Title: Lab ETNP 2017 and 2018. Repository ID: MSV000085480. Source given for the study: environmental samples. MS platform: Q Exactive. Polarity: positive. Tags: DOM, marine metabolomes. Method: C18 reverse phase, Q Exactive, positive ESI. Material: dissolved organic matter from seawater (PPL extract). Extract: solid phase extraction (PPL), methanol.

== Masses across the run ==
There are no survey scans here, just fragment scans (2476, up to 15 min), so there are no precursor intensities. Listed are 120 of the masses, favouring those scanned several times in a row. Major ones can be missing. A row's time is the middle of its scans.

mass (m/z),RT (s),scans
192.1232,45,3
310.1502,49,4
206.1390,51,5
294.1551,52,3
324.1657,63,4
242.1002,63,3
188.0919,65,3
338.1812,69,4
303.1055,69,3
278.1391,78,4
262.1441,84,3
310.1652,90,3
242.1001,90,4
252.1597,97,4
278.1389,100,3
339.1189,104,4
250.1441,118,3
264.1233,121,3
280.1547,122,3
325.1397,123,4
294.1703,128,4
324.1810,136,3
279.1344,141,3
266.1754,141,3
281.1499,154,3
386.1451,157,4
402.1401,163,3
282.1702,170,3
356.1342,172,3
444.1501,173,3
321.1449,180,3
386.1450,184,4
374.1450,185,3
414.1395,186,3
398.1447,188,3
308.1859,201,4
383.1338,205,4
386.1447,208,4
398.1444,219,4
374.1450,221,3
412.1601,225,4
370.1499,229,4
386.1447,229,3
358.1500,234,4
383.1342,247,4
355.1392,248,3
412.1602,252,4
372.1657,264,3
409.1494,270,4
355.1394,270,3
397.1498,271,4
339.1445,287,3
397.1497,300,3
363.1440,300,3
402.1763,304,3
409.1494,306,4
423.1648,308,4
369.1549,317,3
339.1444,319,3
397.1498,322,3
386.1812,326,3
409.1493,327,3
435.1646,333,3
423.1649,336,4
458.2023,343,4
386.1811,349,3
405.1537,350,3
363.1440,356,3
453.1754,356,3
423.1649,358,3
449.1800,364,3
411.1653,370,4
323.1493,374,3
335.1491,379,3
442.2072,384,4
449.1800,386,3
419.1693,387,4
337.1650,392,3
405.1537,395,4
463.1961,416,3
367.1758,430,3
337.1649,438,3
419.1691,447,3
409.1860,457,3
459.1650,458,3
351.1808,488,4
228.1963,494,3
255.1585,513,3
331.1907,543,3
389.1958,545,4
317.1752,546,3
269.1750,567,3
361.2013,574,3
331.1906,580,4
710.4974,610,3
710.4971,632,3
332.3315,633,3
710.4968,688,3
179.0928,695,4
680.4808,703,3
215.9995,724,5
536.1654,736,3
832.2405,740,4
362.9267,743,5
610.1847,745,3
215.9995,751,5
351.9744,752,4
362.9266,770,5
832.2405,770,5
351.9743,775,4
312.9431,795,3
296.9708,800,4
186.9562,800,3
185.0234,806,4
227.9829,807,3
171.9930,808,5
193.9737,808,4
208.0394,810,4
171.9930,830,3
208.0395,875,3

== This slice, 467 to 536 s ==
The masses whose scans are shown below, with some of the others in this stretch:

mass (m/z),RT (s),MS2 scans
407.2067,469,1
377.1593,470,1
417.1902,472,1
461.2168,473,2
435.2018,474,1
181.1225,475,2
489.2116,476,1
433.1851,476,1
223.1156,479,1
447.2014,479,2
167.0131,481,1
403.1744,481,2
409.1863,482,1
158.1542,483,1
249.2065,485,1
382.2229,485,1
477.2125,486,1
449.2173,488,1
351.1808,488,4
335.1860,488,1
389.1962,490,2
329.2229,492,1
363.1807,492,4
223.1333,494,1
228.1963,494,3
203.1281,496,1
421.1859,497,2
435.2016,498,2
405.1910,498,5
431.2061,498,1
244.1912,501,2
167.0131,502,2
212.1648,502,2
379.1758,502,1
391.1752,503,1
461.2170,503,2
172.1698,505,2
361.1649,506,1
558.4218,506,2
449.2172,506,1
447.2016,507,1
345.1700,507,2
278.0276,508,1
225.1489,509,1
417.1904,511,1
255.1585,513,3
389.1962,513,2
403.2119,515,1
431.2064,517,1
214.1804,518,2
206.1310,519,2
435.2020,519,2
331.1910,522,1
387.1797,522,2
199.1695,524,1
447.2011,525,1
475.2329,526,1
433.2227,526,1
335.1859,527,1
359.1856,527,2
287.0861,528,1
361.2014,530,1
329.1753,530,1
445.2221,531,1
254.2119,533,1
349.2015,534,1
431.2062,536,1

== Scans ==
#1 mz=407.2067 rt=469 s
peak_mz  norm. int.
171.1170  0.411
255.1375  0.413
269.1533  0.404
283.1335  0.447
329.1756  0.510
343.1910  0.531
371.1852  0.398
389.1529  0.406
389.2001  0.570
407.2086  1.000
C22H31O7+; most likely C22H30O7 as [M+H]+. No structure assigned. Class: Prenol lipids.
Peaks: 407.2086 precursor; 371.1852 C22H27O5+; 343.1910 C21H27O4+; 329.1756 C20H25O4+; 269.1533 C18H21O2+; 255.1375 C17H19O2+; 171.1170 C13H15+

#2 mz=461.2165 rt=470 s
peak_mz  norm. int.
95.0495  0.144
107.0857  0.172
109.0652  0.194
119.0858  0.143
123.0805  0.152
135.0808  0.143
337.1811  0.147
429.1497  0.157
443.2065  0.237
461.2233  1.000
Ion formula probably C25H33O8+.
Peaks: 461.2233 precursor; 443.2065 C25H31O7+; 337.1811 C22H25O3+; 135.0808 C9H11O+; 123.0805 C8H11O+; 119.0858 C9H11+; 109.0652 C7H9O+; 107.0857 C8H11+; 95.0495 C6H7O+

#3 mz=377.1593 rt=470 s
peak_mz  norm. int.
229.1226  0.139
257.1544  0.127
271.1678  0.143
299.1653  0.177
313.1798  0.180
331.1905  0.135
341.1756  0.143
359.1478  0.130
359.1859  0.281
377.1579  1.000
Ion formula C20H25O7+; adduct and structure open.
Peaks: 377.1579 precursor; 299.1653 C19H23O3+; 257.1544 C17H21O2+; 229.1226 C15H17O2+

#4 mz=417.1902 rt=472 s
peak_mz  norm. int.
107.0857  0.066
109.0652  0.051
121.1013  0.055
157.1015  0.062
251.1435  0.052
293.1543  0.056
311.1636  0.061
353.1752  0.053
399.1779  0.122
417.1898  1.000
Ion formula probably C23H29O7+. A better scan would help confirm this.
Peaks: 417.1898 precursor; 353.1752 C22H25O4+; 311.1636 C20H23O3+; 293.1543 C20H21O2+; 251.1435 C18H19O+; 157.1015 C12H13+; 121.1013 C9H13+; 109.0652 C7H9O+; 107.0857 C8H11+

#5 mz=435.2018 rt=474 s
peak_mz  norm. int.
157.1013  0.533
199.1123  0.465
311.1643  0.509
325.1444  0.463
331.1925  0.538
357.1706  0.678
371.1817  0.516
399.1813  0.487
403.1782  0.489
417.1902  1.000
C23H31O8+; most likely C23H30O8 as [M+H]+. No structure assigned.
Peaks: 417.1902 C23H29O7+; 399.1813 C23H27O6+; 357.1706 C21H25O5+; 325.1444 C20H21O4+; 311.1643 C20H23O3+; 199.1123 C14H15O+; 157.1013 C12H13+

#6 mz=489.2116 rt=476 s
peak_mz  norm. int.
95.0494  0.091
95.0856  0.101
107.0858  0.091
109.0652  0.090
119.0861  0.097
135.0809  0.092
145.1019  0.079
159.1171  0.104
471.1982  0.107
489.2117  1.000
Ion formula probably C26H33O9+. This ion alone may not settle the call.
Peaks: 489.2117 precursor; 159.1171 C12H15+; 145.1019 C11H13+; 135.0809 C9H11O+; 119.0861 C9H11+; 109.0652 C7H9O+; 107.0858 C8H11+; 95.0856 C7H11+; 95.0494 C6H7O+

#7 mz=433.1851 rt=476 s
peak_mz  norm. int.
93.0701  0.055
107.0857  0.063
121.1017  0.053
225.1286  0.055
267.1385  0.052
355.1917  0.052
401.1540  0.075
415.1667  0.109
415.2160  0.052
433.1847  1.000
Ion formula probably C23H29O8+. A better scan would help confirm this.
Peaks: 433.1847 precursor; 355.1917 C22H27O4+; 267.1385 C18H19O2+; 225.1286 C16H17O+; 121.1017 C9H13+; 107.0857 C8H11+; 93.0701 C7H9+

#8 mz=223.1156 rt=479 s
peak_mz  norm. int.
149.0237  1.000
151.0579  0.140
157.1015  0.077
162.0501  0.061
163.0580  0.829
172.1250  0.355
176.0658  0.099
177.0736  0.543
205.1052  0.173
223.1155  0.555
C13H19OS+; most likely C13H18OS as [M+H]+. No structure assigned. A better scan would help confirm this.
Peaks: 223.1155 precursor; 205.1052 C13H17S+; 177.0736 C11H13S+; 172.1250 C13H16+•; 163.0580 C10H11S+; 157.1015 C12H13+; 151.0579 C9H11S+

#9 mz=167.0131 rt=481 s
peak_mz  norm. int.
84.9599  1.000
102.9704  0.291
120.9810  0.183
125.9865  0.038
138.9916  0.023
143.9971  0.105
Reads as inorganic or metal-containing ion.

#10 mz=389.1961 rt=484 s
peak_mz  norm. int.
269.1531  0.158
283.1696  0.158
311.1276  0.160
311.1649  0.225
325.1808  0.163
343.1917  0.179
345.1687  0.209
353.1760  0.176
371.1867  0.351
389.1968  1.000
C22H29O6+; most likely C22H28O6 as [M+H]+. No structure assigned.
Peaks: 389.1968 precursor; 371.1867 C22H27O5+; 353.1760 C22H25O4+; 343.1917 C21H27O4+; 325.1808 C21H25O3+; 311.1649 C20H23O3+; 311.1276 C19H19O4+; 283.1696 C19H23O2+; 269.1531 C18H21O2+
Structure candidates, most likely first: Quassin, COC1=CC(C)C2CC3OC(=O)CC4C(C)=C(OC)C(=O)C(C2(C)C1=O)C34C as [M+H]+ (45%); COC1=CC(C)C2CC3OC(=O)C=C4C(C)C5OCOC5C(C43C)C2(C)C1=O as [M+H]+ (7%); COC1=CC(C)C2CC3OC(=O)CC4C(C)(O)C5OCOC5C(C2(C)C1=O)C34C as [M+H-H2O]+ (3%); none of these (45%)

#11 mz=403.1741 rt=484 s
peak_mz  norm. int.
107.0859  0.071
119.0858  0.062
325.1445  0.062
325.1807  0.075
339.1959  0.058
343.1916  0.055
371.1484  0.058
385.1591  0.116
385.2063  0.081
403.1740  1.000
Ion formula probably C22H27O7+. A better scan would help confirm this.
Peaks: 403.1740 precursor; 371.1484 C21H23O6+; 325.1807 C21H25O3+; 325.1445 C20H21O4+; 119.0858 C9H11+; 107.0859 C8H11+

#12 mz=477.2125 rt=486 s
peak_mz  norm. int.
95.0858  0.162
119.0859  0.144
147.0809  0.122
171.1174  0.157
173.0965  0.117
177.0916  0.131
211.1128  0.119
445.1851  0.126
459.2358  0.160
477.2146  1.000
Ion formula probably C25H33O9+.
Peaks: 477.2146 precursor; 445.1851 C24H29O8+; 211.1128 C15H15O+; 177.0916 C11H13O2+; 173.0965 C12H13O+; 171.1174 C13H15+; 147.0809 C10H11O+; 119.0859 C9H11+; 95.0858 C7H11+

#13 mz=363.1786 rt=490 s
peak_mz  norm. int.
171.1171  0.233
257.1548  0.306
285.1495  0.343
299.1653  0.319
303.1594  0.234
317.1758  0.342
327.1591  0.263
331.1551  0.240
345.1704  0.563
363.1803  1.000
Ion formula probably C18H28NaO6+. A better scan would help confirm this.
Peaks: 363.1803 precursor; 303.1594 C18H23O4+; 285.1495 C18H21O3+; 257.1548 C17H21O2+; 171.1171 C13H15+

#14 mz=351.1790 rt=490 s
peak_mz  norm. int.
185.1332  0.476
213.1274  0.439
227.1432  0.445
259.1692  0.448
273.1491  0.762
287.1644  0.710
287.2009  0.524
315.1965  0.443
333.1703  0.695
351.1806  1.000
C19H27O6+; most likely C19H26O6 as [M+H]+. No structure assigned.
Peaks: 351.1806 precursor; 333.1703 C19H25O5+; 287.1644 C18H23O3+; 273.1491 C17H21O3+; 259.1692 C17H23O2+; 227.1432 C16H19O+; 213.1274 C15H17O+; 185.1332 C14H17+

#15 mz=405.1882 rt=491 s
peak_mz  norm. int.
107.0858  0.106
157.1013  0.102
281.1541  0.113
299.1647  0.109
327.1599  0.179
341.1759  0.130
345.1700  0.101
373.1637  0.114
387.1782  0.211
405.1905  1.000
Ion formula probably C20H30NaO7+.
Peaks: 405.1905 precursor; 387.1782 C20H28NaO6+; 373.1637 C19H26NaO6+; 345.1700 C20H25O5+; 327.1599 C20H23O4+; 299.1647 C19H23O3+; 281.1541 C19H21O2+; 157.1013 C12H13+; 107.0858 C8H11+

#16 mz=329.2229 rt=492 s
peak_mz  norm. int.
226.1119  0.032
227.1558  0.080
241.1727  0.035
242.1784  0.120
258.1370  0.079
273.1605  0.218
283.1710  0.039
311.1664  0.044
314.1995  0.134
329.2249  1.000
Precursor loses C4H8 to 273.1605. Ranked ion formulas (unconfirmed): C20H29N2O2+ 0.43.

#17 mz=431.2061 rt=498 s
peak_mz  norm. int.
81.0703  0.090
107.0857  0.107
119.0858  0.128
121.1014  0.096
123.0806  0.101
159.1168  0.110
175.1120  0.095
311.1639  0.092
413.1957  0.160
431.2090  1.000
Ion formula probably C24H31O7+.
Peaks: 431.2090 precursor; 413.1957 C24H29O6+; 311.1639 C20H23O3+; 175.1120 C12H15O+; 159.1168 C12H15+; 123.0806 C8H11O+; 121.1014 C9H13+; 119.0858 C9H11+; 107.0857 C8H11+; 81.0703 C6H9+

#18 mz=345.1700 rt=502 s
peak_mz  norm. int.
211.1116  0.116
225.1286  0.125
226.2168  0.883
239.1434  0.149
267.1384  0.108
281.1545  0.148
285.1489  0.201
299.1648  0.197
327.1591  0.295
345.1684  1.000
Ion formula C20H25O5+; adduct and structure open.
Peaks: 345.1684 precursor; 327.1591 C20H23O4+; 299.1648 C19H23O3+; 285.1489 C18H21O3+; 281.1545 C19H21O2+; 267.1384 C18H19O2+; 239.1434 C17H19O+; 225.1286 C16H17O+; 211.1116 C15H15O+

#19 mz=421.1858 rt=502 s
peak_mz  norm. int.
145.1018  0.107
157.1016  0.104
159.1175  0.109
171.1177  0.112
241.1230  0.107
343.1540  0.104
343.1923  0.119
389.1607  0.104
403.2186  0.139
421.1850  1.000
C22H29O8+; most likely C22H28O8 as [M+H]+. No structure assigned.
Peaks: 421.1850 precursor; 389.1607 C21H25O7+; 343.1540 C20H23O5+; 241.1230 C16H17O2+; 171.1177 C13H15+; 159.1175 C12H15+; 157.1016 C12H13+; 145.1018 C11H13+

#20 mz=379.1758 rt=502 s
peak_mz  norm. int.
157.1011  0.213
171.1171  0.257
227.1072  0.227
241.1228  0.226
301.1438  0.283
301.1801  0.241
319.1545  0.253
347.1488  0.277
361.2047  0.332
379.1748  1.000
C20H27O7+; most likely C20H26O7 as [M+H]+. No structure assigned.
Peaks: 379.1748 precursor; 347.1488 C19H23O6+; 319.1545 C18H23O5+; 301.1801 C19H25O3+; 301.1438 C18H21O4+; 241.1228 C16H17O2+; 227.1072 C15H15O2+; 171.1171 C13H15+; 157.1011 C12H13+

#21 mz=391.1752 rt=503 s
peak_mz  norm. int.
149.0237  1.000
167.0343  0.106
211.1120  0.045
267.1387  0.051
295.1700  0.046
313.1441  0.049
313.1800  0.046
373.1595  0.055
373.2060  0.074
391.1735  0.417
C21H27O7+; most likely C21H26O7 as [M+H]+. No structure assigned.
Peaks: 391.1735 precursor; 313.1800 C20H25O3+; 313.1441 C19H21O4+; 295.1700 C20H23O2+; 267.1387 C18H19O2+; 211.1120 C15H15O+; 167.0343 C8H7O4+; 149.0237 C8H5O3+

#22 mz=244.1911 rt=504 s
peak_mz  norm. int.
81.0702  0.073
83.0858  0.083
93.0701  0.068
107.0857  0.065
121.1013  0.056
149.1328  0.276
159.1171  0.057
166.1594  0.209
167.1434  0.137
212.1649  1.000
C13H26NO3+; most likely C13H25NO3 as [M+H]+. No structure assigned. Class: Fatty Acyls.
Peaks: 212.1649 C12H22NO2+; 167.1434 C11H19O+; 166.1594 C11H20N+; 159.1171 C12H15+; 149.1328 C11H17+; 121.1013 C9H13+; 107.0857 C8H11+; 93.0701 C7H9+; 83.0858 C6H11+; 81.0702 C6H9+

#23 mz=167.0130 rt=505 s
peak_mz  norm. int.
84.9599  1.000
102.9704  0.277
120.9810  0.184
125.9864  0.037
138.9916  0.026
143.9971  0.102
Reads as inorganic or metal-containing ion.

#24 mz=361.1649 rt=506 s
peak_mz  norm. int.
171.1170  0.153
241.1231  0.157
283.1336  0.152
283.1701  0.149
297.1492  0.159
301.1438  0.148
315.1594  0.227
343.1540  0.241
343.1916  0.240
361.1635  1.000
C20H25O6+; most likely C20H24O6 as [M+H]+. No structure assigned.
Peaks: 361.1635 precursor; 343.1540 C20H23O5+; 315.1594 C19H23O4+; 301.1438 C18H21O4+; 297.1492 C19H21O3+; 283.1701 C19H23O2+; 283.1336 C18H19O3+; 241.1231 C16H17O2+; 171.1170 C13H15+

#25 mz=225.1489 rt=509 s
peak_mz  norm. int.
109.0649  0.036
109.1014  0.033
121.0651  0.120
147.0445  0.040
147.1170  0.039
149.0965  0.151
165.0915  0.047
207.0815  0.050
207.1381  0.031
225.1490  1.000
Ion formula C13H21O3+; adduct and structure open.
Peaks: 225.1490 precursor; 207.1381 C13H19O2+; 165.0915 C10H13O2+; 149.0965 C10H13O+; 147.1170 C11H15+; 121.0651 C8H9O+; 109.1014 C8H13+; 109.0649 C7H9O+
Structure candidates for C13H20O3 [M+H]+, most likely first: Methyl jasmonate, CCC=CCC1C(=O)CCC1CC(=O)OC (19%); none of these (81%)

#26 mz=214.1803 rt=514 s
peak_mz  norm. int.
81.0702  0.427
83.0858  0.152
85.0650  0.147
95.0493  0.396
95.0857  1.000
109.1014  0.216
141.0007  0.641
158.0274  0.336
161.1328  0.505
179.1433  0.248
Ion formula C12H24NO2+; adduct and structure open.
Peaks: 179.1433 C12H19O+; 161.1328 C12H17+; 109.1014 C8H13+; 95.0857 C7H11+; 95.0493 C6H7O+; 85.0650 C5H9O+; 83.0858 C6H11+; 81.0702 C6H9+

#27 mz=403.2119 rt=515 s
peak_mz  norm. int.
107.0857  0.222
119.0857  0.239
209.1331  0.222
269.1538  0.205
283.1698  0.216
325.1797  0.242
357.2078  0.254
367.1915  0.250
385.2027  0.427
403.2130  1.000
Ion formula C23H31O6+; adduct and structure open.
Peaks: 403.2130 precursor; 385.2027 C23H29O5+; 367.1915 C23H27O4+; 357.2078 C22H29O4+; 325.1797 C21H25O3+; 283.1698 C19H23O2+; 269.1538 C18H21O2+; 209.1331 C16H17+; 119.0857 C9H11+; 107.0857 C8H11+

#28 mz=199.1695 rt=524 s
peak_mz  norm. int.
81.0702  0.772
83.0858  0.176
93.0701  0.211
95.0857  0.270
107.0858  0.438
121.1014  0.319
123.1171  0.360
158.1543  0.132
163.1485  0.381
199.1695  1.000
Ion formula C12H23O2+; adduct and structure open.
Peaks: 199.1695 precursor; 163.1485 C12H19+; 123.1171 C9H15+; 121.1014 C9H13+; 107.0858 C8H11+; 95.0857 C7H11+; 93.0701 C7H9+; 83.0858 C6H11+; 81.0702 C6H9+

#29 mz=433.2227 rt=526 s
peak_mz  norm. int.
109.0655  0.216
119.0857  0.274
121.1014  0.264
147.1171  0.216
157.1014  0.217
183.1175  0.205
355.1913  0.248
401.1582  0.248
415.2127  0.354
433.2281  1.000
C24H33O7+; most likely C24H32O7 as [M+H]+. No structure assigned.
Peaks: 415.2127 C24H31O6+; 355.1913 C22H27O4+; 183.1175 C14H15+; 157.1014 C12H13+; 147.1171 C11H15+; 121.1014 C9H13+; 119.0857 C9H11+; 109.0655 C7H9O+
Structure candidates for C24H32O7 [M+H]+, most likely first: Atranone F, CC(=O)OC1C(C)=CCC2C(C(C)C)=CC(=O)OC2(C)CCC(C)=C2OC(=O)CC21O (6%); Atranone T, CC1=CCC2=C(C(C)C)C(O)C(=O)OC2(C)CCC(C)=C2OC(=O)C3C2C1OC3(C)O (5%); none of these (89%)

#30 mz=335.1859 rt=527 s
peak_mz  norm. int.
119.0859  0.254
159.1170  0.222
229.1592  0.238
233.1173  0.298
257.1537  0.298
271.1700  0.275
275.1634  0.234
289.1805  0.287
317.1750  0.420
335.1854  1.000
Ion formula C19H27O5+; adduct and structure open.
Peaks: 335.1854 precursor; 317.1750 C19H25O4+; 289.1805 C18H25O3+; 271.1700 C18H23O2+; 257.1537 C17H21O2+; 233.1173 C14H17O3+; 229.1592 C16H21O+; 159.1170 C12H15+; 119.0859 C9H11+

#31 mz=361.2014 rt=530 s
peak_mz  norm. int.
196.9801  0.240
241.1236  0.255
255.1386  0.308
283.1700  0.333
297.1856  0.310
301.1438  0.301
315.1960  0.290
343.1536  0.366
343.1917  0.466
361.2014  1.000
Ion formula C21H29O5+; adduct and structure open.
Peaks: 361.2014 precursor; 343.1917 C21H27O4+; 315.1960 C20H27O3+; 301.1438 C18H21O4+; 297.1856 C20H25O2+; 283.1700 C19H23O2+; 255.1386 C17H19O2+; 241.1236 C16H17O2+

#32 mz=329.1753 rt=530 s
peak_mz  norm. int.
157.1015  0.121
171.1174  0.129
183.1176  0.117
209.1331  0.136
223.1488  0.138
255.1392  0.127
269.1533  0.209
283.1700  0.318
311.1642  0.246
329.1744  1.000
Ion formula C20H25O4+; adduct and structure open.
Peaks: 329.1744 precursor; 311.1642 C20H23O3+; 283.1700 C19H23O2+; 269.1533 C18H21O2+; 255.1392 C17H19O2+; 223.1488 C17H19+; 209.1331 C16H17+; 183.1176 C14H15+; 171.1174 C13H15+; 157.1015 C12H13+

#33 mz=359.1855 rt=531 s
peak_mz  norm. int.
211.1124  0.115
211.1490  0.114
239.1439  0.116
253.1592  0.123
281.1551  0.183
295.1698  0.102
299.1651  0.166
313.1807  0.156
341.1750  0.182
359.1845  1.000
Ion formula C21H27O5+; adduct and structure open.
Peaks: 359.1845 precursor; 341.1750 C21H25O4+; 313.1807 C20H25O3+; 299.1651 C19H23O3+; 295.1698 C20H23O2+; 281.1551 C19H21O2+; 253.1592 C18H21O+; 239.1439 C17H19O+; 211.1490 C16H19+; 211.1124 C15H15O+

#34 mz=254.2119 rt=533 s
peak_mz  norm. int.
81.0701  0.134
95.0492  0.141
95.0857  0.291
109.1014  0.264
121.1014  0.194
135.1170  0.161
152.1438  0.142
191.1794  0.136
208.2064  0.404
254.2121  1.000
Ion formula C15H28NO2+; adduct and structure open.
Peaks: 254.2121 precursor; 208.2064 C14H26N+; 191.1794 C14H23+; 152.1438 C10H18N+; 135.1170 C10H15+; 121.1014 C9H13+; 109.1014 C8H13+; 95.0857 C7H11+; 95.0492 C6H7O+; 81.0701 C6H9+

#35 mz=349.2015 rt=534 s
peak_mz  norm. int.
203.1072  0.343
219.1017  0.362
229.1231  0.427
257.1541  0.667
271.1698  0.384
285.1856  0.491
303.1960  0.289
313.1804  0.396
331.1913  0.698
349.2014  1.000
Ion formula C20H29O5+; adduct and structure open.
Peaks: 349.2014 precursor; 331.1913 C20H27O4+; 313.1804 C20H25O3+; 303.1960 C19H27O3+; 285.1856 C19H25O2+; 271.1698 C18H23O2+; 257.1541 C17H21O2+; 229.1231 C15H17O2+; 219.1017 C13H15O3+; 203.1072 C13H15O2+

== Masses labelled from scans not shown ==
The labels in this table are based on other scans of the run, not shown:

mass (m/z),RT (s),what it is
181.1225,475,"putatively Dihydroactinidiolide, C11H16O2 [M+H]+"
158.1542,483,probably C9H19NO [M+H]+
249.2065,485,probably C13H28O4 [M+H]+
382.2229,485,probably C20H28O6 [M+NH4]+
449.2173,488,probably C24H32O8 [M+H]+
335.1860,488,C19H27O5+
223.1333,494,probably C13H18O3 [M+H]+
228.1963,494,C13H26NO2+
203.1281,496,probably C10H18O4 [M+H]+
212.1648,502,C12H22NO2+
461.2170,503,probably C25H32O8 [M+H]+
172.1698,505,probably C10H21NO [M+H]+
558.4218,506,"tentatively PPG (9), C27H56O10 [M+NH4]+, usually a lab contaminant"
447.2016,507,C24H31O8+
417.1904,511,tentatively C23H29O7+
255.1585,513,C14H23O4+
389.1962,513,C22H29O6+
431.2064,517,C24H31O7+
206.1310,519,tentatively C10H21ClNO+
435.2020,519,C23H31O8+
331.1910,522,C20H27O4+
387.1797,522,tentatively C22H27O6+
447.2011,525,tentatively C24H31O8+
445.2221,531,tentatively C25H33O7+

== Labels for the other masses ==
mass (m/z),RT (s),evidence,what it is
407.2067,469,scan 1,probably C22H30O7 [M+H]+
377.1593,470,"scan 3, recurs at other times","C20H25O7+ (perhaps background, or a peak's tail)"
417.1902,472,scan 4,tentatively C23H29O7+
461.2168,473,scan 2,tentatively C25H33O8+
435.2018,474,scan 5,probably C23H30O8 [M+H]+
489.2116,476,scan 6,tentatively C26H33O9+
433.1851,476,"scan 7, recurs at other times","tentatively C23H29O8+ (perhaps background, or a peak's tail)"
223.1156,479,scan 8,probably C13H18OS [M+H]+
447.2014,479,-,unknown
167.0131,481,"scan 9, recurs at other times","probably an inorganic or metal-containing ion (perhaps background, or a peak's tail)"
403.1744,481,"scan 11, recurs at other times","tentatively C22H27O7+ (perhaps background, or a peak's tail)"
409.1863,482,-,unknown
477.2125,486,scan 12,tentatively C25H33O9+
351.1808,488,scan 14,probably C19H26O6 [M+H]+
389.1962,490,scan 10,probably C22H28O6 [M+H]+
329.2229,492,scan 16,unknown
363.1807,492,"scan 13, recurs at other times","tentatively C18H28NaO6+ (perhaps background, or a peak's tail)"
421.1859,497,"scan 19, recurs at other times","probably C22H28O8 [M+H]+ (perhaps background, or a peak's tail)"
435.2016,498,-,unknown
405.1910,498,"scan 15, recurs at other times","tentatively C20H30NaO7+ (perhaps background, or a peak's tail)"
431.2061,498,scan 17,tentatively C24H31O7+
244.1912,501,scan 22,probably C13H25NO3 [M+H]+
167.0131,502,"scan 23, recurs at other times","probably an inorganic or metal-containing ion (perhaps background, or a peak's tail)"
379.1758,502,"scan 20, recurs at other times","probably C20H26O7 [M+H]+ (perhaps background, or a peak's tail)"
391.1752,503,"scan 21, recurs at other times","probably C21H26O7 [M+H]+ (perhaps background, or a peak's tail)"
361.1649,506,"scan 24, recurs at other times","probably C20H24O6 [M+H]+ (perhaps background, or a peak's tail)"
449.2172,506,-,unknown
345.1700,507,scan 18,C20H25O5+
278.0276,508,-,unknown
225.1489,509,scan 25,C13H21O3+
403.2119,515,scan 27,C23H31O6+
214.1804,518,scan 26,C12H24NO2+
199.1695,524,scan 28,C12H23O2+
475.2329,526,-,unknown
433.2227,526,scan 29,probably C24H32O7 [M+H]+
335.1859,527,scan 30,C19H27O5+
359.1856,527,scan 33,C21H27O5+
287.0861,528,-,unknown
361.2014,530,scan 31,C21H29O5+
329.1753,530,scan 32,C20H25O4+
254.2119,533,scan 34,C15H28NO2+
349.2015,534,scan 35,C20H29O5+
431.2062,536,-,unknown